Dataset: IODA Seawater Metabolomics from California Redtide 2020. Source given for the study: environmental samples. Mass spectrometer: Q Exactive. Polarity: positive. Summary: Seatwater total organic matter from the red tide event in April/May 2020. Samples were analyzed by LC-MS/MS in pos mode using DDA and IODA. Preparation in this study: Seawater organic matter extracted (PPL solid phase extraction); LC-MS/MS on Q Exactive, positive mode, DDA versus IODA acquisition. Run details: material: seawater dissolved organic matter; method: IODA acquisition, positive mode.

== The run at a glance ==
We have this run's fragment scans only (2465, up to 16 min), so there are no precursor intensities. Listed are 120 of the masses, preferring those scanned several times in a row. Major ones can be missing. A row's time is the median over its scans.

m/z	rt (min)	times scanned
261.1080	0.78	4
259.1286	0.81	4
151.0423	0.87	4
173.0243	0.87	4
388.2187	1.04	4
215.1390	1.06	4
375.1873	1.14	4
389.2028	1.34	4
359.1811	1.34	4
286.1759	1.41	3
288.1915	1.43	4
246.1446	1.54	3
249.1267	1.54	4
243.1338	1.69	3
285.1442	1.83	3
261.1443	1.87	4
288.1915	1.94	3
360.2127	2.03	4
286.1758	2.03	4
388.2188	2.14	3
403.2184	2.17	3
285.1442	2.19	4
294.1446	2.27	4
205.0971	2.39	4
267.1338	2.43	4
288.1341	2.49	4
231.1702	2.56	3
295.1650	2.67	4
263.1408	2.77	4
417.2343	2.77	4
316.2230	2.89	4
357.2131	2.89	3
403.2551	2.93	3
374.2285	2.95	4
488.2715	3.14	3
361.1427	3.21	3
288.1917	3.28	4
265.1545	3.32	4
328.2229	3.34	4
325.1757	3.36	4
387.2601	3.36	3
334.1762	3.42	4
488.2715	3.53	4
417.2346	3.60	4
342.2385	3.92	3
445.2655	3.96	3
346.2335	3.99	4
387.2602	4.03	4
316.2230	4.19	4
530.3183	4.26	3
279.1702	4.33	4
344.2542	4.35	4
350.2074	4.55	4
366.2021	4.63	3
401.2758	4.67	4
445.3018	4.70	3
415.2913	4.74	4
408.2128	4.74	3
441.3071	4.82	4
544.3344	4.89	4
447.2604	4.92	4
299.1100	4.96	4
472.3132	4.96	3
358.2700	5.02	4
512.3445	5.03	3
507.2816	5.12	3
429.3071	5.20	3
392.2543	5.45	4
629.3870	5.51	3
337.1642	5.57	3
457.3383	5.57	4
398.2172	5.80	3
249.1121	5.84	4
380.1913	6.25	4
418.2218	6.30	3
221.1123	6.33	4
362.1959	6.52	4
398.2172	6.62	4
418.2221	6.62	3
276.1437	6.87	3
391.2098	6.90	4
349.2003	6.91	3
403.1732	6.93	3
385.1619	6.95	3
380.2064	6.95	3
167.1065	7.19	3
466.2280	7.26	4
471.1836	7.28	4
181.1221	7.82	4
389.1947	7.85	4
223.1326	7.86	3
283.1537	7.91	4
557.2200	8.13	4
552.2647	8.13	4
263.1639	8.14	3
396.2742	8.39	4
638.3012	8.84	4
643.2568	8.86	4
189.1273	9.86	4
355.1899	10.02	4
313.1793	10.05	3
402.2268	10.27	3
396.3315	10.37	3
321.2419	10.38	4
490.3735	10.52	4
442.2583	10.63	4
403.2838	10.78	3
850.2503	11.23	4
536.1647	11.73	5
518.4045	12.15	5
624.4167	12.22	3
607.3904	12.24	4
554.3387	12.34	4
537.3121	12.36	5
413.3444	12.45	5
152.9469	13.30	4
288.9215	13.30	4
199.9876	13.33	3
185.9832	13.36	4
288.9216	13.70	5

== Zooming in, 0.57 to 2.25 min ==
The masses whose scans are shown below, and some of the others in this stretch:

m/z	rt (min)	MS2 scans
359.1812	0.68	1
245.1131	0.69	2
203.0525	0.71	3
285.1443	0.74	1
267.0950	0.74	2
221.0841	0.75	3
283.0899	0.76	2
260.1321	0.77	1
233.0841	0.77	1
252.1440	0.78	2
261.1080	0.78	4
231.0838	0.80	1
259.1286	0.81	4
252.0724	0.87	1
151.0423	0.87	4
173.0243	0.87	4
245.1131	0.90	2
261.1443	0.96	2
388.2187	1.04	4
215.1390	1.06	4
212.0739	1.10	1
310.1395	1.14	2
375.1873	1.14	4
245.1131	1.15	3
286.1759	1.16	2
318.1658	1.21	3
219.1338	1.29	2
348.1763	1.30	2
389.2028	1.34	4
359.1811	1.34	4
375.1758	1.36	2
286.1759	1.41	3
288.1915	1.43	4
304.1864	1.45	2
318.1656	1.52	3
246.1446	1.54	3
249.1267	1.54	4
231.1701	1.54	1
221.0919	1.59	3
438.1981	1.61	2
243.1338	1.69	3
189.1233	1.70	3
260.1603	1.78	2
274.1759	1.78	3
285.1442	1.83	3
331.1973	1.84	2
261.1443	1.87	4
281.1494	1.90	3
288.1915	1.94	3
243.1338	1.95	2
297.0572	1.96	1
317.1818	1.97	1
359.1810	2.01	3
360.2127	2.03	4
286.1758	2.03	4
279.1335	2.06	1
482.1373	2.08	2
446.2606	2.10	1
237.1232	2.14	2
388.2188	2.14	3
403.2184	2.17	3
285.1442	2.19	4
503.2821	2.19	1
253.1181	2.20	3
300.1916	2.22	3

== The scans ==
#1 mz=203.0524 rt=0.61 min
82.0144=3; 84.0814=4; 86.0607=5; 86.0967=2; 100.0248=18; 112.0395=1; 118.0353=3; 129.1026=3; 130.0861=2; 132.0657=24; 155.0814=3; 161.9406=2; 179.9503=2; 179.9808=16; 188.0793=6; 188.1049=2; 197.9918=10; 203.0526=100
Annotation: By mass alone: 112.0395 C5H6NO2+.

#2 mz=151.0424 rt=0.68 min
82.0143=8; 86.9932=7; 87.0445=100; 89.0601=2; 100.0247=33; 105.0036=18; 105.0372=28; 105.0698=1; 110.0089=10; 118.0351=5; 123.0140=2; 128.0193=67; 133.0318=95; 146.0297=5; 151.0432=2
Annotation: Ion C5H11O3S+, likely [M+H]+ of C5H10O3S; structure open.
Peak assignments: 151.0432 precursor | 133.0318 C5H9O2S+ loss of H2O | 105.0372 C4H9OS+ loss of CH2O2 | 87.0445 C4H7O2+ loss of CH4OS

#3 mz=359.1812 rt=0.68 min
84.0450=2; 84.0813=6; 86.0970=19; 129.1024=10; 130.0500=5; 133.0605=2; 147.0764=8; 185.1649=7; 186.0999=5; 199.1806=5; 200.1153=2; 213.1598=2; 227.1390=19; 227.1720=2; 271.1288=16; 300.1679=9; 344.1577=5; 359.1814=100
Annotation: Neutral losses: C5H8O4 to 227.1390. Formula candidates: C16H27N2O7+ 0.64. Top candidate: [M+H]+ of C16H26N2O7. Under C16H27N2O7+: assigned product ions: 271.1288 C12H19N2O5+, 227.1390 C11H19N2O3+, 213.1598 C11H21N2O2+, 199.1806 C11H23N2O+, 185.1649 C10H21N2O+, 147.0764 C5H11N2O3+, 133.0605 C4H9N2O3+, 130.0500 C5H8NO3+, 129.1024 C6H13N2O+, 86.0970 C5H12N+, 84.0813 C5H10N+, 84.0450 C4H6NO+.

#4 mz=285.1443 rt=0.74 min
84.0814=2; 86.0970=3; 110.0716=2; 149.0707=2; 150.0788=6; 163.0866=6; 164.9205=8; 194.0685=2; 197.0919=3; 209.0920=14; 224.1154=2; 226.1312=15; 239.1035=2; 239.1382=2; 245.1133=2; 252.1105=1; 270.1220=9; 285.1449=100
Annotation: [M+H]+ of C13H20N2O5, probably Palythene, CC=CNC1=C(OC)C(=NCC(=O)O)CC(O)(CO)C1. Likely class: Carboxylic acids and derivatives.
Peak assignments: 285.1449 precursor | 270.1220 C12H18N2O5+• | 252.1105 C12H16N2O4+• | 245.1133 C10H17N2O5+ loss of C3H4 | 239.1035 C11H15N2O4+ loss of C2H6O | 226.1312 C11H18N2O3+• | 224.1154 C11H16N2O3+• | 209.0920 C10H13N2O3+ loss of C3H8O2 | 197.0919 C9H13N2O3+ loss of C4H8O2 | 194.0685 C9H10N2O3+• | 163.0866 C9H11N2O+ loss of C4H10O4 | 150.0788 C8H10N2O+• | 149.0707 C8H9N2O+ loss of C5H12O4 | 86.0970 C5H12N+ loss of C8H9NO5 | 84.0814 C5H10N+
Structure candidates for C13H20N2O5 [M+H]+, most likely first: Palythene, CC=CNC1=C(OC)C(=NCC(=O)O)CC(O)(CO)C1 0.71 | other 0.29

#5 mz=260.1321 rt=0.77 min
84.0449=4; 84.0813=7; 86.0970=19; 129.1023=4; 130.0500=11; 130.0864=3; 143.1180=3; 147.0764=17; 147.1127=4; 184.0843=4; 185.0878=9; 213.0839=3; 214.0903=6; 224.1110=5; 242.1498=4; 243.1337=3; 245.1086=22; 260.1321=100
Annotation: Ion C11H19N2O5+, likely [M+H]+ of C11H18N2O5; structure open. The selected precursor is its M+1 isotope peak.

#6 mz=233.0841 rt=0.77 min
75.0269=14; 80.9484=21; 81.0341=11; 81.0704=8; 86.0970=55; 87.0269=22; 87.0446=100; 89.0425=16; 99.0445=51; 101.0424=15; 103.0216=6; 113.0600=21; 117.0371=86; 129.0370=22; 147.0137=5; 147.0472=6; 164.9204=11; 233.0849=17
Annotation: Neutral losses: C5H8O4 to 101.0424, C6H10O4 to 87.0269. By mass alone: 113.0600 C6H9O2+, 99.0445 C5H7O2+, 87.0446 C4H7O2+, 81.0704 C6H9+, 81.0341 C5H5O+.

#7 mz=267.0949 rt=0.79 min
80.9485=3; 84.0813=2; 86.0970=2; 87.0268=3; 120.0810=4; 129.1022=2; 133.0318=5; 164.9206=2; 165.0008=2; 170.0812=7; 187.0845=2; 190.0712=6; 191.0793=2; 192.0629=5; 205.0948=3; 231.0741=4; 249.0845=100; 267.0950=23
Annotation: Best ion formula, uncertain: C10H16N2NaO5+.
Peak assignments: 267.0950 precursor | 249.0845 C10H14N2NaO4+ loss of H2O | 192.0629 C8H11NNaO3+ loss of C2H5NO2 | 190.0712 C7H12NO5+ loss of C3H4NNa | 170.0812 C8H12NO3+ loss of C2H4NNaO2
Structure candidates for C10H16N2O5 [M+Na]+, most likely first: Palythine, COC1=C(NCC(=O)O)CC(O)(CO)CC1=N 0.16 | other 0.84

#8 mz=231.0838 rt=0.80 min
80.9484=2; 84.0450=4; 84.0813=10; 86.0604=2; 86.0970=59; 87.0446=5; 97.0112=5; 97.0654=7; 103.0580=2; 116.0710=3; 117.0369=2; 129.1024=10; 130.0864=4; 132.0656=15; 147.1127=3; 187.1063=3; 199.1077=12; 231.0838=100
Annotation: By mass alone: 87.0446 C4H7O2+, 84.0813 C5H10N+, 84.0450 C4H6NO+. Possible markers: 84.0813 (lysine or pipecolate immonium).

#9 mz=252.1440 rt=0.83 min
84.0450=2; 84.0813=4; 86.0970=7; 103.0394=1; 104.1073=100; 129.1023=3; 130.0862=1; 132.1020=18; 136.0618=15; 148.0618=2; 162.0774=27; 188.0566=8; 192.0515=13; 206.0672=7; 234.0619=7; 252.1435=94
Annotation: Ion C10H22NO6+, likely [M]+ of C10H22NO6; structure open. This scan alone may not settle the call.
Peak assignments: 252.1435 precursor | 132.1020 C6H14NO2+ loss of C4H8O4 | 104.1073 C5H14NO+ loss of C5H8O5 | 86.0970 C5H12N+ loss of C5H10O6 | 84.0813 C5H10N+ loss of C5H12O6
Structure candidates for C10H22NO6 [M]+, most likely first: C[N+](C)(C)CCOC(=O)C(O)C(O)C(O)CO (in silico) 0.14 | other 0.86

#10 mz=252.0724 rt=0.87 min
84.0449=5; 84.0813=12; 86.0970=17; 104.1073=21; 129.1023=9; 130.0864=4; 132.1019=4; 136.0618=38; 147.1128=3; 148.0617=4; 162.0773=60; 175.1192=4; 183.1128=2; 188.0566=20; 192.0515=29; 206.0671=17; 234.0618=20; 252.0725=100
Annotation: [M+H]+ of C9H9N5O4; best candidate, uncertain: 2-(9H-purin-6-ylamino)butanedioic acid, O=C(O)CC(Nc1ncnc2[nH]cnc12)C(=O)O. Likely class: Carboxylic acids and derivatives.
Peak assignments: 252.0725 precursor | 234.0618 C9H8N5O3+ loss of H2O | 206.0671 C8H8N5O2+ loss of CH2O2 | 192.0515 C7H6N5O2+ loss of C2H4O2 | 188.0566 C8H6N5O+ loss of CH2O2 + H2O | 162.0773 C7H8N5+ loss of C2H2O4 | 148.0617 C6H6N5+ loss of C3H4O4 | 136.0618 C5H6N5+ loss of C4H4O4 | 84.0449 C4H6NO+ loss of C5H4N4O3
Structure candidates for C9H9N5O4 [M+H]+, most likely first: 2-(9H-purin-6-ylamino)butanedioic acid, O=C(O)CC(Nc1ncnc2[nH]cnc12)C(=O)O 0.67 | other 0.33

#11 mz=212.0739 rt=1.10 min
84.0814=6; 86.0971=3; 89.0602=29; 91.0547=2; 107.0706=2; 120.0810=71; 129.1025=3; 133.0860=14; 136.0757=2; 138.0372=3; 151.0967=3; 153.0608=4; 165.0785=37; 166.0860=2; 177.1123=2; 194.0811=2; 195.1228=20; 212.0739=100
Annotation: Formula candidates: C10H14NO2S+ 0.87. Top candidate: [M+H]+ of C10H13NO2S. Under C10H14NO2S+: fragment formulas: 120.0810 C8H10N+, 84.0814 C5H10N+.

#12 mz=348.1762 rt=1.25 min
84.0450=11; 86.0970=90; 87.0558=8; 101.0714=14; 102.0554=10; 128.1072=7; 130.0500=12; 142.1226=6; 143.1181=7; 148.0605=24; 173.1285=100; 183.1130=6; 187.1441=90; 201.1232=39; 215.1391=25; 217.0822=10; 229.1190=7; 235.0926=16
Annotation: Ion C14H26N3O7+, likely [M+H]+ of C14H25N3O7; structure open. Likely class: Polypeptides.
Peak assignments: 235.0926 C8H15N2O6+ loss of C6H11NO | 229.1190 C10H17N2O4+ loss of C4H9NO3 | 217.0822 C8H13N2O5+ loss of C6H13NO2 | 215.1391 C10H19N2O3+ loss of C4H7NO4 | 201.1232 C9H17N2O3+ loss of C5H9NO4 | 187.1441 C9H19N2O2+ loss of C5H7NO5 | 183.1130 C9H15N2O2+ loss of C5H11NO5 | 173.1285 C8H17N2O2+ loss of C6H9NO5 | 148.0605 C5H10NO4+ | 143.1181 C7H15N2O+ | 142.1226 C8H16NO+ | 130.0500 C5H8NO3+ | 128.1072 C7H14NO+ | 102.0554 C4H8NO2+ | 101.0714 C4H9N2O+ | 87.0558 C3H7N2O+ | 86.0970 C5H12N+ | 84.0450 C4H6NO+
Structure candidates for C14H25N3O7 [M+H]+, most likely first: Leu-Ser-Glu, CC(C)CC(N)C(=O)NC(CO)C(=O)NC(CCC(=O)O)C(=O)O 0.17 | other 0.83

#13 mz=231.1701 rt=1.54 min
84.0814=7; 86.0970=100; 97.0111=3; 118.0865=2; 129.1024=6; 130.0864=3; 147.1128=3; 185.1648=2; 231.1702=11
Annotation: Tentatively H-Ile-Val-OH, CCC(C)C(N)C(=O)NC(C(=O)O)C(C)C or a related isomer (C11H22N2O3, [M+H]+). Likely class: Carboxylic acids and derivatives.
Peak assignments: 231.1702 precursor | 129.1024 C6H13N2O+ loss of C5H10O2 | 86.0970 C5H12N+ loss of C6H11NO3 | 84.0814 C5H10N+ loss of C6H13NO3
Structure candidates for C11H22N2O3 [M+H]+, most likely first: H-Ile-Val-OH, CCC(C)C(N)C(=O)NC(C(=O)O)C(C)C 0.25 | Leucylvaline, CC(C)CC(N)C(=O)NC(C(=O)O)C(C)C 0.06 | other 0.69

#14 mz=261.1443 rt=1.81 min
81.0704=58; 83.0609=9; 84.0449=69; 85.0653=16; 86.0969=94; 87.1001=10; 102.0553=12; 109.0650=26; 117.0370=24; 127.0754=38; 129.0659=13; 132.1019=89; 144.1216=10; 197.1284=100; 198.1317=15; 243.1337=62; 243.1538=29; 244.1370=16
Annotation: Ion C11H21N2O5+, likely [M+H]+ of C11H20N2O5; structure open. Likely class: Carboxylic acids and derivatives.
Peak assignments: 243.1337 C11H19N2O4+ loss of H2O | 197.1284 C10H17N2O2+ loss of CH2O2 + H2O | 132.1019 C6H14NO2+ loss of C5H7NO3 | 129.0659 C5H9N2O2+ loss of C6H12O3 | 127.0754 C7H11O2+ loss of C4H10N2O3 | 109.0650 C7H9O+ loss of C4H12N2O4 | 102.0553 C4H8NO2+ loss of C7H13NO3 | 86.0969 C5H12N+ loss of C6H9NO5 | 85.0653 C5H9O+ loss of C6H12N2O4 | 84.0449 C4H6NO+ loss of C7H15NO4 | 83.0609 C4H7N2+ loss of C7H14O5 | 81.0704 C6H9+ loss of C5H12N2O5
Structure candidates for C11H20N2O5 [M+H]+, most likely first: glutamylisoleucine, CCC(C)C(NC(=O)C(N)CCC(=O)O)C(=O)O 0.43 | Glu-Leu, CC(C)CC(NC(=O)C(N)CCC(=O)O)C(=O)O 0.03 | gamma-Glu-Ile, CCC(C)C(NC(=O)CCC(N)C(=O)O)C(=O)O 0.03 | other 0.51

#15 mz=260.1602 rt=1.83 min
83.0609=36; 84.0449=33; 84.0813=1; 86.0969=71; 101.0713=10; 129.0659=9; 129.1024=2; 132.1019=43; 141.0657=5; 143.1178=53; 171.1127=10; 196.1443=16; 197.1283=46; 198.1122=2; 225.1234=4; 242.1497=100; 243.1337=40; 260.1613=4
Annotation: Ion C11H22N3O4+, likely [M+H]+ of C11H21N3O4; structure open. Likely class: Carboxylic acids and derivatives.
Peak assignments: 260.1613 precursor | 243.1337 C11H19N2O4+ loss of NH3 | 242.1497 C11H20N3O3+ loss of H2O | 197.1283 C10H17N2O2+ loss of CH5NO2 | 196.1443 C10H18N3O+ loss of CH2O2 + H2O | 171.1127 C8H15N2O2+ loss of C3H7NO2 | 143.1178 C7H15N2O+ loss of C4H7NO3 | 141.0657 C6H9N2O2+ loss of C5H13NO2 | 132.1019 C6H14NO2+ loss of C5H8N2O2 | 129.0659 C5H9N2O2+ loss of C6H13NO2 | 101.0713 C4H9N2O+ loss of C7H13NO3 | 86.0969 C5H12N+ loss of C6H10N2O4 | 84.0449 C4H6NO+ loss of C7H16N2O3 | 83.0609 C4H7N2+ loss of C7H15NO4
Structure candidates for C11H21N3O4 [M+H]+, most likely first: Gln-Ile, CCC(C)C(NC(=O)C(N)CCC(N)=O)C(=O)O 0.10 | Gln-Leu, CC(C)CC(NC(=O)C(N)CCC(N)=O)C(=O)O 0.06 | other 0.84

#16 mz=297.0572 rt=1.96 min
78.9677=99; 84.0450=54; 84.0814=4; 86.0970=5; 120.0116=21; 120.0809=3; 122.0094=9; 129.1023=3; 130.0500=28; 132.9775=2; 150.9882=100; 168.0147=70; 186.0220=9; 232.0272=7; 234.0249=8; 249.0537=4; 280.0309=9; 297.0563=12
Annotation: Ion C9H17N2O5S2+, likely [M+H]+ of C9H16N2O5S2; structure open. Likely class: Carboxylic acids and derivatives.
Peak assignments: 297.0563 precursor | 280.0309 C9H14NO5S2+ loss of NH3 | 249.0537 C8H13N2O5S+ loss of CH4S | 234.0249 C8H12NO3S2+ loss of CH5NO2 | 232.0272 C8H10NO5S+ | 186.0220 C7H8NO3S+ | 168.0147 C4H10NO2S2+ loss of C5H7NO3 | 150.9882 C4H7O2S2+ loss of C5H10N2O3 | 130.0500 C5H8NO3+ loss of C4H9NO2S2 | 120.0116 C3H6NO2S+ loss of C6H11NO3S | 86.0970 C5H12N+ | 84.0450 C4H6NO+ | 78.9677 CH3S2+
Structure candidates for C9H16N2O5S2 [M+H]+, most likely first: CSSCC(NC(=O)CCC(N)C(=O)O)C(=O)O (in silico) 0.22 | other 0.78

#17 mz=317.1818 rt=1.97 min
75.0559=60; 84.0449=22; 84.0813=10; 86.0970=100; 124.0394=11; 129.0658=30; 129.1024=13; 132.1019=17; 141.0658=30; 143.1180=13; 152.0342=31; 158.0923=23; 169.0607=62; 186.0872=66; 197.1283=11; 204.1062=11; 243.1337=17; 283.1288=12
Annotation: Ion C13H25N4O5+, likely [M+H]+ of C13H24N4O5; structure open. Likely class: Carboxylic acids and derivatives.
Peak assignments: 243.1337 C11H19N2O4+ loss of C2H6N2O | 197.1283 C10H17N2O2+ loss of C3H8N2O3 | 186.0872 C7H12N3O3+ loss of C6H13NO2 | 169.0607 C7H9N2O3+ loss of C6H16N2O2 | 158.0923 C6H12N3O2+ loss of C7H13NO3 | 152.0342 C7H6NO3+ | 143.1180 C7H15N2O+ loss of C6H10N2O4 | 141.0658 C6H9N2O2+ loss of C7H16N2O3 | 132.1019 C6H14NO2+ loss of C7H11N3O3 | 129.1024 C6H13N2O+ loss of C7H12N2O4 | 129.0658 C5H9N2O2+ loss of C8H16N2O3 | 124.0394 C6H6NO2+ loss of C7H19N3O3 | 86.0970 C5H12N+ | 84.0813 C5H10N+ | 84.0449 C4H6NO+ | 75.0559 C2H7N2O+
Structure candidates for C13H24N4O5 [M+H]+, most likely first: Gly-Gln-Leu, CC(C)CC(NC(=O)C(CCC(N)=O)NC(=O)CN)C(=O)O 0.24 | Gly-Gln-Ile, CCC(C)C(NC(=O)C(CCC(N)=O)NC(=O)CN)C(=O)O 0.04 | other 0.72

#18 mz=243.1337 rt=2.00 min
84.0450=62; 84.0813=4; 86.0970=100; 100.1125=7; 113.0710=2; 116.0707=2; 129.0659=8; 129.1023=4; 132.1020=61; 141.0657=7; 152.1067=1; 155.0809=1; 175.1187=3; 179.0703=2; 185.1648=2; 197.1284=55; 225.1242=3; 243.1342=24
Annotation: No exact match. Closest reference: Pyroglutamylvaline, CC(C)C(NC(=O)C1CCC(=O)N1)C(=O)O ([M+H]+ 229.1183), shifted by +14.0157 (+CH2). That gives C11H18N2O4 ([M+H]+). Most simply one more CH2 (methylated form or homolog), position undetermined. The scaffold is a hypothesis.
Peak assignments: 243.1342 precursor | 225.1242 C11H17N2O3+ loss of H2O | 197.1284 C10H17N2O2+ loss of CH2O2 | 152.1067 C9H14NO+ loss of C2H5NO3 | 132.1020 C6H14NO2+ loss of C5H5NO2 | 129.0659 C5H9N2O2+ loss of C6H10O2 | 116.0707 C5H10NO2+ loss of C6H9NO2 | 100.1125 C6H14N+ loss of C5H5NO4 | 86.0970 C5H12N+ loss of C6H7NO4 | 84.0813 C5H10N+ loss of C6H9NO4 | 84.0450 C4H6NO+ loss of C7H13NO3

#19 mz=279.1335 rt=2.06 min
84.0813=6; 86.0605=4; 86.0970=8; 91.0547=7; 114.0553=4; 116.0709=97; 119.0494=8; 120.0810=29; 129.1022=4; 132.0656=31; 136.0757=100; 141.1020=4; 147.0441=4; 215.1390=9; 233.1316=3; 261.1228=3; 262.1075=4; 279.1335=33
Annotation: Ion C14H19N2O4+, likely [M+H]+ of C14H18N2O4; structure open. Likely class: Carboxylic acids and derivatives.
Peak assignments: 279.1335 precursor | 262.1075 C14H16NO4+ loss of NH3 | 136.0757 C8H10NO+ loss of C6H9NO3 | 132.0656 C5H10NO3+ loss of C9H9NO | 120.0810 C8H10N+ loss of C6H9NO4 | 119.0494 C8H7O+ loss of C6H12N2O3 | 116.0709 C5H10NO2+ loss of C9H9NO2 | 114.0553 C5H8NO2+ loss of C9H11NO2 | 91.0547 C7H7+ loss of C7H12N2O4 | 86.0970 C5H12N+ loss of C9H7NO4 | 86.0605 C4H8NO+ loss of C10H11NO3 | 84.0813 C5H10N+ loss of C9H9NO4
Structure candidates for C14H18N2O4 [M+H]+, most likely first: tyrosyl-proline, NC(Cc1ccc(O)cc1)C(=O)N1CCCC1C(=O)O 0.13 | NC(Cc1ccccc1)C(=O)N1CC(O)CC1C(=O)O 0.11 | other 0.76

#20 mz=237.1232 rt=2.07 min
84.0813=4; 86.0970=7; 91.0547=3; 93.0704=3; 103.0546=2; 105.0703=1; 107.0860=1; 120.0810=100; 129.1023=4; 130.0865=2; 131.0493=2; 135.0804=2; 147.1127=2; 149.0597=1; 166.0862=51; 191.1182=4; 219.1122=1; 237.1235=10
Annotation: Ion C12H17N2O3+, likely [M+H]+ of C12H16N2O3; structure open. Likely class: Carboxylic acids and derivatives.
Peak assignments: 237.1235 precursor | 166.0862 C9H12NO2+ loss of C3H5NO | 120.0810 C8H10N+ loss of C4H7NO3 | 86.0970 C5H12N+ loss of C7H5NO3 | 84.0813 C5H10N+ loss of C7H7NO3
Structure candidates for C12H16N2O3 [M+H]+, most likely first: Ala-phe, CC(N)C(=O)NC(Cc1ccccc1)C(=O)O 0.30 | other 0.70

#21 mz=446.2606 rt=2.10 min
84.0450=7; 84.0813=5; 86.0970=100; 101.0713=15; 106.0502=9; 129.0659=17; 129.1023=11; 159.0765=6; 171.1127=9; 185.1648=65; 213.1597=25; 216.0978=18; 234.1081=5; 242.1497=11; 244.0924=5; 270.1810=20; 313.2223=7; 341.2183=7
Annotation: Ion C19H36N5O7+, likely [M+H]+ of C19H35N5O7; structure open. Likely class: Polypeptides.
Peak assignments: 341.2183 C16H29N4O4+ loss of C3H7NO3 | 270.1810 C13H24N3O3+ loss of C6H12N2O4 | 244.0924 C9H14N3O5+ | 242.1497 C11H20N3O3+ | 234.1081 C8H16N3O5+ | 216.0978 C8H14N3O4+ | 213.1597 C11H21N2O2+ | 185.1648 C10H21N2O+ | 171.1127 C8H15N2O2+ | 159.0765 C6H11N2O3+ | 129.1023 C6H13N2O+ | 129.0659 C5H9N2O2+ | 106.0502 C3H8NO3+ | 101.0713 C4H9N2O+ | 86.0970 C5H12N+ | 84.0813 C5H10N+ | 84.0450 C4H6NO+

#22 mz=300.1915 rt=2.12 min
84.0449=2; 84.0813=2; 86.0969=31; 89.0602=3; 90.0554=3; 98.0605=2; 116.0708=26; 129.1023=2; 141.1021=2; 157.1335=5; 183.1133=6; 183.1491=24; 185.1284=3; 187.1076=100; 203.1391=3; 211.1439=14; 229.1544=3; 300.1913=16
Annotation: Ion C14H26N3O4+, likely [M+H]+ of C14H25N3O4; structure open.
Peak assignments: 300.1913 precursor | 211.1439 C11H19N2O2+ loss of C3H7NO2 | 187.1076 C8H15N2O3+ loss of C6H11NO | 183.1491 C10H19N2O+ loss of C4H7NO3 | 183.1133 C9H15N2O2+ loss of C5H11NO2 | 157.1335 C8H17N2O+ loss of C6H9NO3 | 116.0708 C5H10NO2+ loss of C9H16N2O2 | 86.0969 C5H12N+

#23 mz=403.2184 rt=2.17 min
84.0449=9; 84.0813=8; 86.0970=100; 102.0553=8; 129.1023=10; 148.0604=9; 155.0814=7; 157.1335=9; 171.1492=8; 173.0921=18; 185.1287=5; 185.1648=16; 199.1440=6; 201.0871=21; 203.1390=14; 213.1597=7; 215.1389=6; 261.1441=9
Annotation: Ion C17H31N4O7+, likely [M+H]+ of C17H30N4O7; structure open. Likely class: Polypeptides.
Peak assignments: 261.1441 C11H21N2O5+ loss of C6H10N2O2 | 215.1389 C10H19N2O3+ loss of C7H12N2O4 | 213.1597 C11H21N2O2+ loss of C6H10N2O5 | 203.1390 C9H19N2O3+ | 201.0871 C8H13N2O4+ | 199.1440 C10H19N2O2+ | 185.1648 C10H21N2O+ | 185.1287 C9H17N2O2+ | 173.0921 C7H13N2O3+ | 171.1492 C9H19N2O+ | 157.1335 C8H17N2O+ | 155.0814 C7H11N2O2+ | 148.0604 C5H10NO4+ | 129.1023 C6H13N2O+ | 102.0553 C4H8NO2+ | 86.0970 C5H12N+ | 84.0813 C5H10N+ | 84.0449 C4H6NO+

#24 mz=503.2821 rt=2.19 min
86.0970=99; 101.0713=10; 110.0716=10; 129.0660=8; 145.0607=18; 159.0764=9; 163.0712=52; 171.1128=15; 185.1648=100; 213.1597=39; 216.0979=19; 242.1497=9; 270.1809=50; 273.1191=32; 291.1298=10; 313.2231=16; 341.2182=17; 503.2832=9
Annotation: Ion C21H39N6O8+, likely [M+H]+ of C21H38N6O8; structure open. Likely class: Polypeptides.
Peak assignments: 503.2832 precursor | 313.2231 C15H29N4O3+ loss of C6H10N2O5 | 291.1298 C10H19N4O6+ | 273.1191 C10H17N4O5+ | 270.1809 C13H24N3O3+ | 242.1497 C11H20N3O3+ | 216.0979 C8H14N3O4+ | 213.1597 C11H21N2O2+ | 185.1648 C10H21N2O+ | 171.1128 C8H15N2O2+ | 163.0712 C5H11N2O4+ | 159.0764 C6H11N2O3+ | 145.0607 C5H9N2O3+ | 129.0660 C5H9N2O2+ | 110.0716 C5H8N3+ | 101.0713 C4H9N2O+ | 86.0970 C5H12N+

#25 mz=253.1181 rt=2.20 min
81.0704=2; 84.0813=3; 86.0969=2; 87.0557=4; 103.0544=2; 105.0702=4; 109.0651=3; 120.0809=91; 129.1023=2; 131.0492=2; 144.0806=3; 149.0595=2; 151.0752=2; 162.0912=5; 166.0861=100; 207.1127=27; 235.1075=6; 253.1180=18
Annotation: [M+H]+ of C12H16N2O4. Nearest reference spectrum Ser-phe, c1cccc(CC(NC(=O)C(N)CO)C(=O)O)c1; the fit is partial, so an isomer is as likely. Compound class: Carboxylic acids and derivatives.
Peak assignments: 253.1180 precursor | 235.1075 C12H15N2O3+ loss of H2O | 207.1127 C11H15N2O2+ loss of CH2O2 | 166.0861 C9H12NO2+ loss of C3H5NO2 | 162.0912 C10H12NO+ loss of C2H5NO3 | 149.0595 C9H9O2+ loss of C3H8N2O2 | 144.0806 C10H10N+ loss of C2H7NO4 | 131.0492 C9H7O+ loss of C3H10N2O3 | 129.1023 C6H13N2O+ loss of C6H4O3 | 120.0809 C8H10N+ loss of C4H7NO4 | 105.0702 C8H9+ loss of C4H8N2O4 | 87.0557 C3H7N2O+ loss of C9H10O3 | 86.0969 C5H12N+ loss of C7H5NO4 | 84.0813 C5H10N+ loss of C7H7NO4 | 81.0704 C6H9+ loss of C6H8N2O4

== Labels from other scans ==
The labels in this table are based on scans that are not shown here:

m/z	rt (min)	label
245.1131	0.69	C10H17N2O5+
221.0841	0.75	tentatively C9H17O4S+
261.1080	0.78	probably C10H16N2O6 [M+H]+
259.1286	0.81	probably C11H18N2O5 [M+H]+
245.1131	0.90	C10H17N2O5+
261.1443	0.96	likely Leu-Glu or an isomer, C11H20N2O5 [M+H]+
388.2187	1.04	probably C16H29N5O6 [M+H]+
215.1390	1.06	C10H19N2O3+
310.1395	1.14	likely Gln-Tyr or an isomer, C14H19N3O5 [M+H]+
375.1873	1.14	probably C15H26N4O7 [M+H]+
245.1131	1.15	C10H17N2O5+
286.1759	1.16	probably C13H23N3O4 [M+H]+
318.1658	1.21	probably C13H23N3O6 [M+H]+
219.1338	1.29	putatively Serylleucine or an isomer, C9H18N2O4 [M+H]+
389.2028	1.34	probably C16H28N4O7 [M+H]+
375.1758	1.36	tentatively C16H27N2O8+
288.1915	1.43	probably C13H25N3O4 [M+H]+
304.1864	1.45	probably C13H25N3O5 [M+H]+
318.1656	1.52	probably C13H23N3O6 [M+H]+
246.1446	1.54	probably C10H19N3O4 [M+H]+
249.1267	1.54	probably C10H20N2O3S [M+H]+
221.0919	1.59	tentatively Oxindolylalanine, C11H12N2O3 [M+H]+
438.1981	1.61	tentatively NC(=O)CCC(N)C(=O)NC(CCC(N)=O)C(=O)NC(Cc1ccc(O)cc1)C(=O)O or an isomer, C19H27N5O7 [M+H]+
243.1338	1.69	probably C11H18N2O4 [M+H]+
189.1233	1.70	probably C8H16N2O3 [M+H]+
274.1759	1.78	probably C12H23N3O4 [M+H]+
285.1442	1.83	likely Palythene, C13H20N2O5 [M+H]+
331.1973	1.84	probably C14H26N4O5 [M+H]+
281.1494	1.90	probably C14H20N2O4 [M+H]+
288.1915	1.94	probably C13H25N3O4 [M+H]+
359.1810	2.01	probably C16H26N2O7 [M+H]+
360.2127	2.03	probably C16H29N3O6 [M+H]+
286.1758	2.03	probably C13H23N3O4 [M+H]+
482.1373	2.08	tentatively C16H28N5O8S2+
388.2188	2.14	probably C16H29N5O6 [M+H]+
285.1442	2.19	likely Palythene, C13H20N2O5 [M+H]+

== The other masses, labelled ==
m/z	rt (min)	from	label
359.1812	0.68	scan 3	unknown
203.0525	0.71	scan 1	unknown
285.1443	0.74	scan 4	likely Palythene, C13H20N2O5 [M+H]+
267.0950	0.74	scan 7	tentatively C10H16N2NaO5+
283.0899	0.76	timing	probably [M+Na]+ of the molecule that gives 261.1080 (C10H16N2O6)
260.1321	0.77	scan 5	perhaps an isotope peak of C11H19N2O5+
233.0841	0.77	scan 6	unknown
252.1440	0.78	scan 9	probably C10H22NO6 [M]+
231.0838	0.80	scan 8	unknown
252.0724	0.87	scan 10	tentatively 2-(9H-purin-6-ylamino)butanedioic acid, C9H9N5O4 [M+H]+
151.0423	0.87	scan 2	probably C5H10O3S [M+H]+
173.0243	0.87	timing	probably [M+Na]+ of the molecule that gives 151.0423 (C5H10O3S)
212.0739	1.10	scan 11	unknown
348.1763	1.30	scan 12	probably C14H25N3O7 [M+H]+
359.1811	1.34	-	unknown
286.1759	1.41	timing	probably [M+H-H2O]+ of the molecule that gives 304.1864 (C13H25N3O5)
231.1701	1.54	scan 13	tentatively H-Ile-Val-OH or an isomer, C11H22N2O3 [M+H]+
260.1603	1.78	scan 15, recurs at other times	probably C11H21N3O4 [M+H]+ (perhaps background, or a peak's tail)
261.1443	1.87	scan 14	probably C11H20N2O5 [M+H]+
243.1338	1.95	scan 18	probably C11H18N2O4 [M+H]+
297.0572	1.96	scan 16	probably C9H16N2O5S2 [M+H]+
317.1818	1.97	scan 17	probably C13H24N4O5 [M+H]+
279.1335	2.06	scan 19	probably C14H18N2O4 [M+H]+
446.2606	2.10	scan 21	probably C19H35N5O7 [M+H]+
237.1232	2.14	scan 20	probably C12H16N2O3 [M+H]+
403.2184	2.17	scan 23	probably C17H30N4O7 [M+H]+
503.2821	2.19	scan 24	probably C21H38N6O8 [M+H]+
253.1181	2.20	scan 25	tentatively Ser-phe or an isomer, C12H16N2O4 [M+H]+
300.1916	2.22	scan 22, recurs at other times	probably C14H25N3O4 [M+H]+ (perhaps background, or a peak's tail)

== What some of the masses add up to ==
- At 0.78 min, 2 masses probably come from one molecule, C10H16N2O6: 261.1080 [M+H]+ and 283.0899 [M+Na]+.
- At 0.87 min, 2 masses probably come from one molecule, C5H10O3S: 151.0423 [M+H]+ and 173.0243 [M+Na]+.
- At 1.45 min, 2 masses probably come from one molecule, C13H25N3O5: 304.1864 [M+H]+ and 286.1759 [M+H-H2O]+.